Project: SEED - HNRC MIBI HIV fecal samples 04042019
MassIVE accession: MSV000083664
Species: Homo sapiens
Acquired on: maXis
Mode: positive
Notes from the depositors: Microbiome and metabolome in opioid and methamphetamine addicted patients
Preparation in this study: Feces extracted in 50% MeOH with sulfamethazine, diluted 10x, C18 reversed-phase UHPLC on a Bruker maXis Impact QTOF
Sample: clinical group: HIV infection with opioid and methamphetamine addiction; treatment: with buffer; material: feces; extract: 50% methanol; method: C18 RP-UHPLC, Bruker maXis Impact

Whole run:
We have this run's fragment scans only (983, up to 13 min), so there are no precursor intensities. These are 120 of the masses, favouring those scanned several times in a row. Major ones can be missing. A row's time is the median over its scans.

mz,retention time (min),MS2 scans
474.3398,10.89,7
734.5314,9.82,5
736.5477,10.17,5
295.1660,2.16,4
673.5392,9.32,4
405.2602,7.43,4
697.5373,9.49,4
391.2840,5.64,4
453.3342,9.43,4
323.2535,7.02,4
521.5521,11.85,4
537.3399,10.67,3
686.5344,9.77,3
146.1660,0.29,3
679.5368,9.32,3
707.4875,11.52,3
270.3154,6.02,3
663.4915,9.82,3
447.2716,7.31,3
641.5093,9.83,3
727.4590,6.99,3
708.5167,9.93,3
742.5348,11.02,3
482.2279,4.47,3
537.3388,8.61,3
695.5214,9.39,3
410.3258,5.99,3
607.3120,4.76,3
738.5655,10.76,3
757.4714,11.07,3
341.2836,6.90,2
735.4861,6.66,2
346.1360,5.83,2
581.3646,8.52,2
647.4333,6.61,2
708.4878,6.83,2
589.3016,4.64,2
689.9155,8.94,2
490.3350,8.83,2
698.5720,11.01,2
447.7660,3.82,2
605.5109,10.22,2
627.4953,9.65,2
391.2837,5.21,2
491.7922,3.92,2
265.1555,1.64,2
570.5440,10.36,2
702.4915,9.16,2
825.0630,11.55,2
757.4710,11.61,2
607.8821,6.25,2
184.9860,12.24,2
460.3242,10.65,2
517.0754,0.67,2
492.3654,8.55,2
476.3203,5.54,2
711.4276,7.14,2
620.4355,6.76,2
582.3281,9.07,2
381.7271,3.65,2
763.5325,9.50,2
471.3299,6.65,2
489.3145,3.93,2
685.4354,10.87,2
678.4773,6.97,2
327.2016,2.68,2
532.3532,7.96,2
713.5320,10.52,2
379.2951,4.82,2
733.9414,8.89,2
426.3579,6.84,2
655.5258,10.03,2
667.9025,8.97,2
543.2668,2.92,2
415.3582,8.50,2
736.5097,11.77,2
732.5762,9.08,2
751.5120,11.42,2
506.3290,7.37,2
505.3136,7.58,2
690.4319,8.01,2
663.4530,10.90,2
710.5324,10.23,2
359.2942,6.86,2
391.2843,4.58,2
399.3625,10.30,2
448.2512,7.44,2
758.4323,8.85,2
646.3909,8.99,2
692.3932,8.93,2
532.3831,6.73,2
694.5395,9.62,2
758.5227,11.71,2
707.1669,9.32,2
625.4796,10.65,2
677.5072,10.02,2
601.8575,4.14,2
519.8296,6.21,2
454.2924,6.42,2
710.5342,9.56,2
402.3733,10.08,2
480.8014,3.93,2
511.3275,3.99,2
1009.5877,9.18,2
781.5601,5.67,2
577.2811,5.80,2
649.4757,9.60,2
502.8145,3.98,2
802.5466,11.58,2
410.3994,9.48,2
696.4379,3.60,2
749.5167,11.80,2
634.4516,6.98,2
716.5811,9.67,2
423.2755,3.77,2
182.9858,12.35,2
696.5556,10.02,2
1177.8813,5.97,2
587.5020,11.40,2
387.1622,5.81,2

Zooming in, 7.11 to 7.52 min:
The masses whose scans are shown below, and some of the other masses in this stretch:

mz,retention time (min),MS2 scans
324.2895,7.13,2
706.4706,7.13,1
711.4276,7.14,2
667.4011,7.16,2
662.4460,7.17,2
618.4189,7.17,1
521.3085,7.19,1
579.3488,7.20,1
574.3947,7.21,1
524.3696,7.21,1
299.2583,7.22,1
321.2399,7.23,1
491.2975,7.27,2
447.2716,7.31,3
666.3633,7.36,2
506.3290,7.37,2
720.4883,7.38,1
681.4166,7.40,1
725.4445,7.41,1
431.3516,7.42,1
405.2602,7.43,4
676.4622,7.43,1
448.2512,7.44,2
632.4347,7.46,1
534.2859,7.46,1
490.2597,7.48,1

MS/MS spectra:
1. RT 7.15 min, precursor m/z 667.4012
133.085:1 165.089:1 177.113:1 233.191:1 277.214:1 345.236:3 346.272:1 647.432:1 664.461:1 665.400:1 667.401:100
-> The ion is C34H60NaO11+. This ion alone may not settle the call.

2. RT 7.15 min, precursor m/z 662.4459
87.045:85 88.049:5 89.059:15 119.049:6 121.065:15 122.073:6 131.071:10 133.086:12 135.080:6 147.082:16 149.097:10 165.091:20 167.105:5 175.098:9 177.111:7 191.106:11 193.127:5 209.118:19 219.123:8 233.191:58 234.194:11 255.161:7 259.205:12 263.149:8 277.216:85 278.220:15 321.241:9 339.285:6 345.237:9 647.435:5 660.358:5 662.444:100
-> Small ions: 149.097 C10H13O+, 131.071 C6H11O3+, 121.065 C8H9O+, 89.059 C4H9O2+, 87.045 C4H7O2+. Commonly read as 89.059 (polyethylene glycol unit), though other structures fit. No confident formula. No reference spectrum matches.

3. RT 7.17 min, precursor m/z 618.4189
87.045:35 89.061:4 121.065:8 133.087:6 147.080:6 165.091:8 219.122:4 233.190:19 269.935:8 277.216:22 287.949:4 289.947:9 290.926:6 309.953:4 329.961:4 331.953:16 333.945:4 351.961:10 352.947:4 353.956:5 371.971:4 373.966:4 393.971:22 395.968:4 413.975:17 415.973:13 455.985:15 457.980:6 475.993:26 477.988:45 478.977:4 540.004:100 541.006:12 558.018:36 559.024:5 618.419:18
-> The ion is C32H60NO10+. Some main peaks are unassigned, so the spectrum may be mixed.

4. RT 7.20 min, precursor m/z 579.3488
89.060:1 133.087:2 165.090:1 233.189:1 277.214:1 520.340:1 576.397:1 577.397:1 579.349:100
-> Ion C30H52NaO9+, likely [M+Na]+ of C30H52O9; structure open. This ion alone may not settle the call.
Peak assignments: 579.349 C30H52NaO9+ precursor; 277.214 C16H30NaO2+; 233.189 C14H26NaO+; 165.090 C8H14NaO2+; 133.087 C6H13O3+; 89.060 C4H9O2+

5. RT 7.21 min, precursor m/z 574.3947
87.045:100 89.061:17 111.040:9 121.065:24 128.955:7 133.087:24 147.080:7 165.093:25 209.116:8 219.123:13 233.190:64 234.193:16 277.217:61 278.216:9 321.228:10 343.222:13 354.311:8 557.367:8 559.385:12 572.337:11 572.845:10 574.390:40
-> Appears at about the same time as scan 4, and the two masses fit one molecule, C30H52O9, as [M+Na]+ there and [M+NH4]+ here. The ion is then C30H56NO9+.
Peak assignments: 557.367 C30H53O9+ (NH3 lost); 321.228 C16H33O6+; 277.217 C18H29O2+; 233.190 C16H25O+; 219.123 C10H19O5+; 133.087 C6H13O3+; 121.065 C8H9O+; 89.061 C4H9O2+

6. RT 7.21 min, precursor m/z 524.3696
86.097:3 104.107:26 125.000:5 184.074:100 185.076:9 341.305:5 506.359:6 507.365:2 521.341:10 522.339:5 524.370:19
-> Fragments are those of a lysophosphatidylcholine. Mass fits LPC 18:0, C26H54NO7P, as [M+H]+. Branching and the place of the chain on the backbone are not determined.
Peak assignments: 524.370 C26H55NO7P+ precursor; 341.305 C21H41O3+ (C5H14NO4P lost); 184.074 C5H15NO4P+; 125.000 C2H6O4P+; 104.107 C5H14NO+

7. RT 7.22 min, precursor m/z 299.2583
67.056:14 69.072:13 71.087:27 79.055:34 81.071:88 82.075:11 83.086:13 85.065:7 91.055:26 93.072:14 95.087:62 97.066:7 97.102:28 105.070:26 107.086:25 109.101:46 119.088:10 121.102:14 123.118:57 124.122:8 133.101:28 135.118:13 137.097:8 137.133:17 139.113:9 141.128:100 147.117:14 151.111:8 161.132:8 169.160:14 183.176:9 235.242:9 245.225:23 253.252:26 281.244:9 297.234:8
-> [M+H]+ of C18H34O3; best candidate, uncertain: 10-Oxooctadecanoic acid, CCCCCCCCC(=O)CCCCCCCCC(=O)O. Likely class: Fatty Acyls.
Peak assignments: 253.252 C17H33O+ (CH2O2 lost); 183.176 C12H23O+ (C6H12O2 lost); 147.117 C11H15+; 141.128 C9H17O+ (C9H18O2 lost); 139.113 C9H15O+ (C9H20O2 lost); 137.133 C10H17+ (C8H18O3 lost); 137.097 C9H13O+; 135.118 C10H15+; 133.101 C10H13+; 123.118 C9H15+ (C9H20O3 lost); 121.102 C9H13+; 109.101 C8H13+ (C10H22O3 lost); 107.086 C8H11+; 105.070 C8H9+; 97.102 C7H13+; 97.066 C6H9O+; 95.087 C7H11+; 91.055 C7H7+; 85.065 C5H9O+; 83.086 C6H11+; 81.071 C6H9+; 79.055 C6H7+
Chance of each structure for C18H34O3 [M+H]+: 10-Oxooctadecanoic acid, CCCCCCCCC(=O)CCCCCCCCC(=O)O: 0.65; something else: 0.35

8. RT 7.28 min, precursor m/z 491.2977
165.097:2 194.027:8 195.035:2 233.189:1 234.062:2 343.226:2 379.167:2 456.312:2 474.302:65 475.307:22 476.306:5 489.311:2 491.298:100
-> Ion formula probably C26H44NaO7+. A better scan would help confirm this.

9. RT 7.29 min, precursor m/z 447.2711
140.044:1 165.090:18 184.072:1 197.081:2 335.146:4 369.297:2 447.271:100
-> Ion formula probably C24H40NaO6+. A better scan would help confirm this.

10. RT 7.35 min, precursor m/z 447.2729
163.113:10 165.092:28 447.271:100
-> Ion formula probably C24H40NaO6+. A better scan would help confirm this.
Peak assignments: 447.271 C24H40NaO6+ precursor; 165.092 C10H13O2+; 163.113 C11H15O+

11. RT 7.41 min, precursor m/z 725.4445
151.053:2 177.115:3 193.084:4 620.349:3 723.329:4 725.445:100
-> The ion is C37H66NaO12+. This ion alone may not settle the call.

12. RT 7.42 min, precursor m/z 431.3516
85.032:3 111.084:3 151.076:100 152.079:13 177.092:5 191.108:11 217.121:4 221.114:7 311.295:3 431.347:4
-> Ion C28H47O3+, likely [M+H]+ of C28H46O3; structure open. Likely class: Prenol lipids.
Peak assignments: 191.108 C12H15O2+; 177.092 C11H13O2+; 151.076 C9H11O2+
Chance of each structure for C28H46O3 [M+H]+: Cc1c(O)cc2c(c1C)OC(C)(C(=O)CCC(C)CCCC(C)CCCC(C)C)CC2 (in silico): 0.08; Cc1c(O)cc2c(c1C)OC(C)(CCCC(C)CCCC(C)CCCC(C)C)CC2=O: 0.04; something else: 0.88

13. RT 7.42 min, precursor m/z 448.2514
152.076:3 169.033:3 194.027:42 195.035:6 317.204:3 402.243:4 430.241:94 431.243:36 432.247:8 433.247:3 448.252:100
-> Ion formula probably C25H38NO4S+.
Peak assignments: 448.252 C25H38NO4S+ precursor; 430.241 C25H36NO3S+ (H2O lost); 194.027 C9H8NO2S+

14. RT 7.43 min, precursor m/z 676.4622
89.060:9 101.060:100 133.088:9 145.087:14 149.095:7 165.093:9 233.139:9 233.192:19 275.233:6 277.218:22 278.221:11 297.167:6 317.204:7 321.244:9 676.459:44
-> Ion C35H66NO11+, likely [M+NH4]+ of C35H62O11; structure open. Likely class: Benzene and substituted derivatives.
Peak assignments: 676.459 C35H66NO11+ precursor; 321.244 C20H33O3+; 277.218 C18H29O2+; 233.192 C16H25O+; 233.139 C11H21O5+; 145.087 C7H13O3+; 101.060 C5H9O2+; 89.060 C4H9O2+
Chance of each structure for C35H62O11 [M+NH4]+: CCC(=O)OCCOCCOCCOCCOCCOCCOCCOCCOCCOc1ccc(C(C)(C)CC(C)(C)C)cc1 (in silico): 0.11; something else: 0.89

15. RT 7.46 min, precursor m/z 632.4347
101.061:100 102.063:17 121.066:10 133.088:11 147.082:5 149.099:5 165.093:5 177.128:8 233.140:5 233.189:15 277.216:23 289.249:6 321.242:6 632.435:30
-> Ion C33H62NO10+, likely [M+NH4]+ of C33H58O10; structure open.
Peak assignments: 632.435 C33H62NO10+ precursor; 277.216 C18H29O2+; 233.140 C11H21O5+; 177.128 C12H17O+; 147.082 C10H11O+; 121.066 C8H9O+; 101.061 C5H9O2+
Chance of each structure for C33H58O10 [M+NH4]+: CCC(=O)OCCOCCOCCOCCOCCOCCOCCOCCOc1ccc(C(C)(C)CC(C)(C)C)cc1 (in silico): 0.08; CCCCCCCCc1ccc(OCCOCCOCCOCCOCCOCCOCCOCCC(=O)OCC)cc1: 0.03; something else: 0.89

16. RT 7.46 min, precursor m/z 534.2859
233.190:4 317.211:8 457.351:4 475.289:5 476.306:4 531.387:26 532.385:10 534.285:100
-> Ion formula probably C27H45NNaO6S+. A better scan would help confirm this.

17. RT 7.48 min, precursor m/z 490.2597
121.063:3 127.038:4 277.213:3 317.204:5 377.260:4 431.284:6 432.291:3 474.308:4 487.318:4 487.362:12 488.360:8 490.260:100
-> Ion formula probably C25H41NNaO5S+. This ion alone may not settle the call.

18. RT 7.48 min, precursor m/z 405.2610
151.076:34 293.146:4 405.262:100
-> Ion formula probably C22H38NaO5+. A better scan would help confirm this.
Peak assignments: 405.262 C22H38NaO5+ precursor; 151.076 C9H11O2+
Chance of each structure for C22H38O5 [M+Na]+: misoprostol, CCCCC(C)(O)CC=CC1C(O)CC(=O)C1CCCCCCC(=O)OC: 0.17; 4-(12-hydroxyoctadec-9-enoxy)-4-oxobut-2-enoic acid, CCCCCCC(O)CC=CCCCCCCCCOC(=O)C=CC(=O)O: 0.03; something else: 0.80

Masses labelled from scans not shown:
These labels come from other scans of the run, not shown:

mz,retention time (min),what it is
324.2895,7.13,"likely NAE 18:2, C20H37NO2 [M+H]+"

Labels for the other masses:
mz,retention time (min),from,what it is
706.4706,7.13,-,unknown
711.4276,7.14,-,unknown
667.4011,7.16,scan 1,probably C34H60NaO11+
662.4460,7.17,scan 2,unknown
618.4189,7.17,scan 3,probably C32H60NO10+ (the spectrum may be mixed)
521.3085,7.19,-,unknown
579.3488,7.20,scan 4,probably C30H52O9 [M+Na]+
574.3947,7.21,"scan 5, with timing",probably [M+NH4]+ of the molecule that gives 579.3488 (C30H52O9)
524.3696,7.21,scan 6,"LPC 18:0, C26H54NO7P [M+H]+"
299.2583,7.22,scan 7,"tentatively 10-Oxooctadecanoic acid, C18H34O3 [M+H]+"
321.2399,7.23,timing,probably [M+Na]+ of the molecule that gives 299.2583 (tentatively 10-Oxooctadecanoic acid)
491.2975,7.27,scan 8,tentatively C26H44NaO7+
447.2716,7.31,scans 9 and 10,tentatively C24H40NaO6+
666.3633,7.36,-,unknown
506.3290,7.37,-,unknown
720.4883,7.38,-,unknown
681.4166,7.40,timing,probably [M+Na]+ of the molecule that gives 676.4622 (C35H62O11)
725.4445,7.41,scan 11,probably C37H66NaO12+
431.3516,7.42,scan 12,probably C28H46O3 [M+H]+
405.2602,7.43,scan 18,tentatively C22H38NaO5+
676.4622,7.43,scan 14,probably C35H62O11 [M+NH4]+
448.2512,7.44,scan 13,tentatively C25H38NO4S+
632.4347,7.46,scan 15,probably C33H58O10 [M+NH4]+
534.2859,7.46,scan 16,tentatively C27H45NNaO6S+
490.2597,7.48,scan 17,tentatively C25H41NNaO5S+

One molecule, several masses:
- At 7.20 min, 2 masses probably come from one molecule, C30H52O9: 579.3488 [M+Na]+ and 574.3947 [M+NH4]+.
- At 7.22 min, 2 masses probably come from one molecule, tentatively 10-Oxooctadecanoic acid (C18H34O3): 299.2583 [M+H]+ and 321.2399 [M+Na]+.
- At 7.43 min, 2 masses probably come from one molecule, C35H62O11: 676.4622 [M+NH4]+ and 681.4166 [M+Na]+.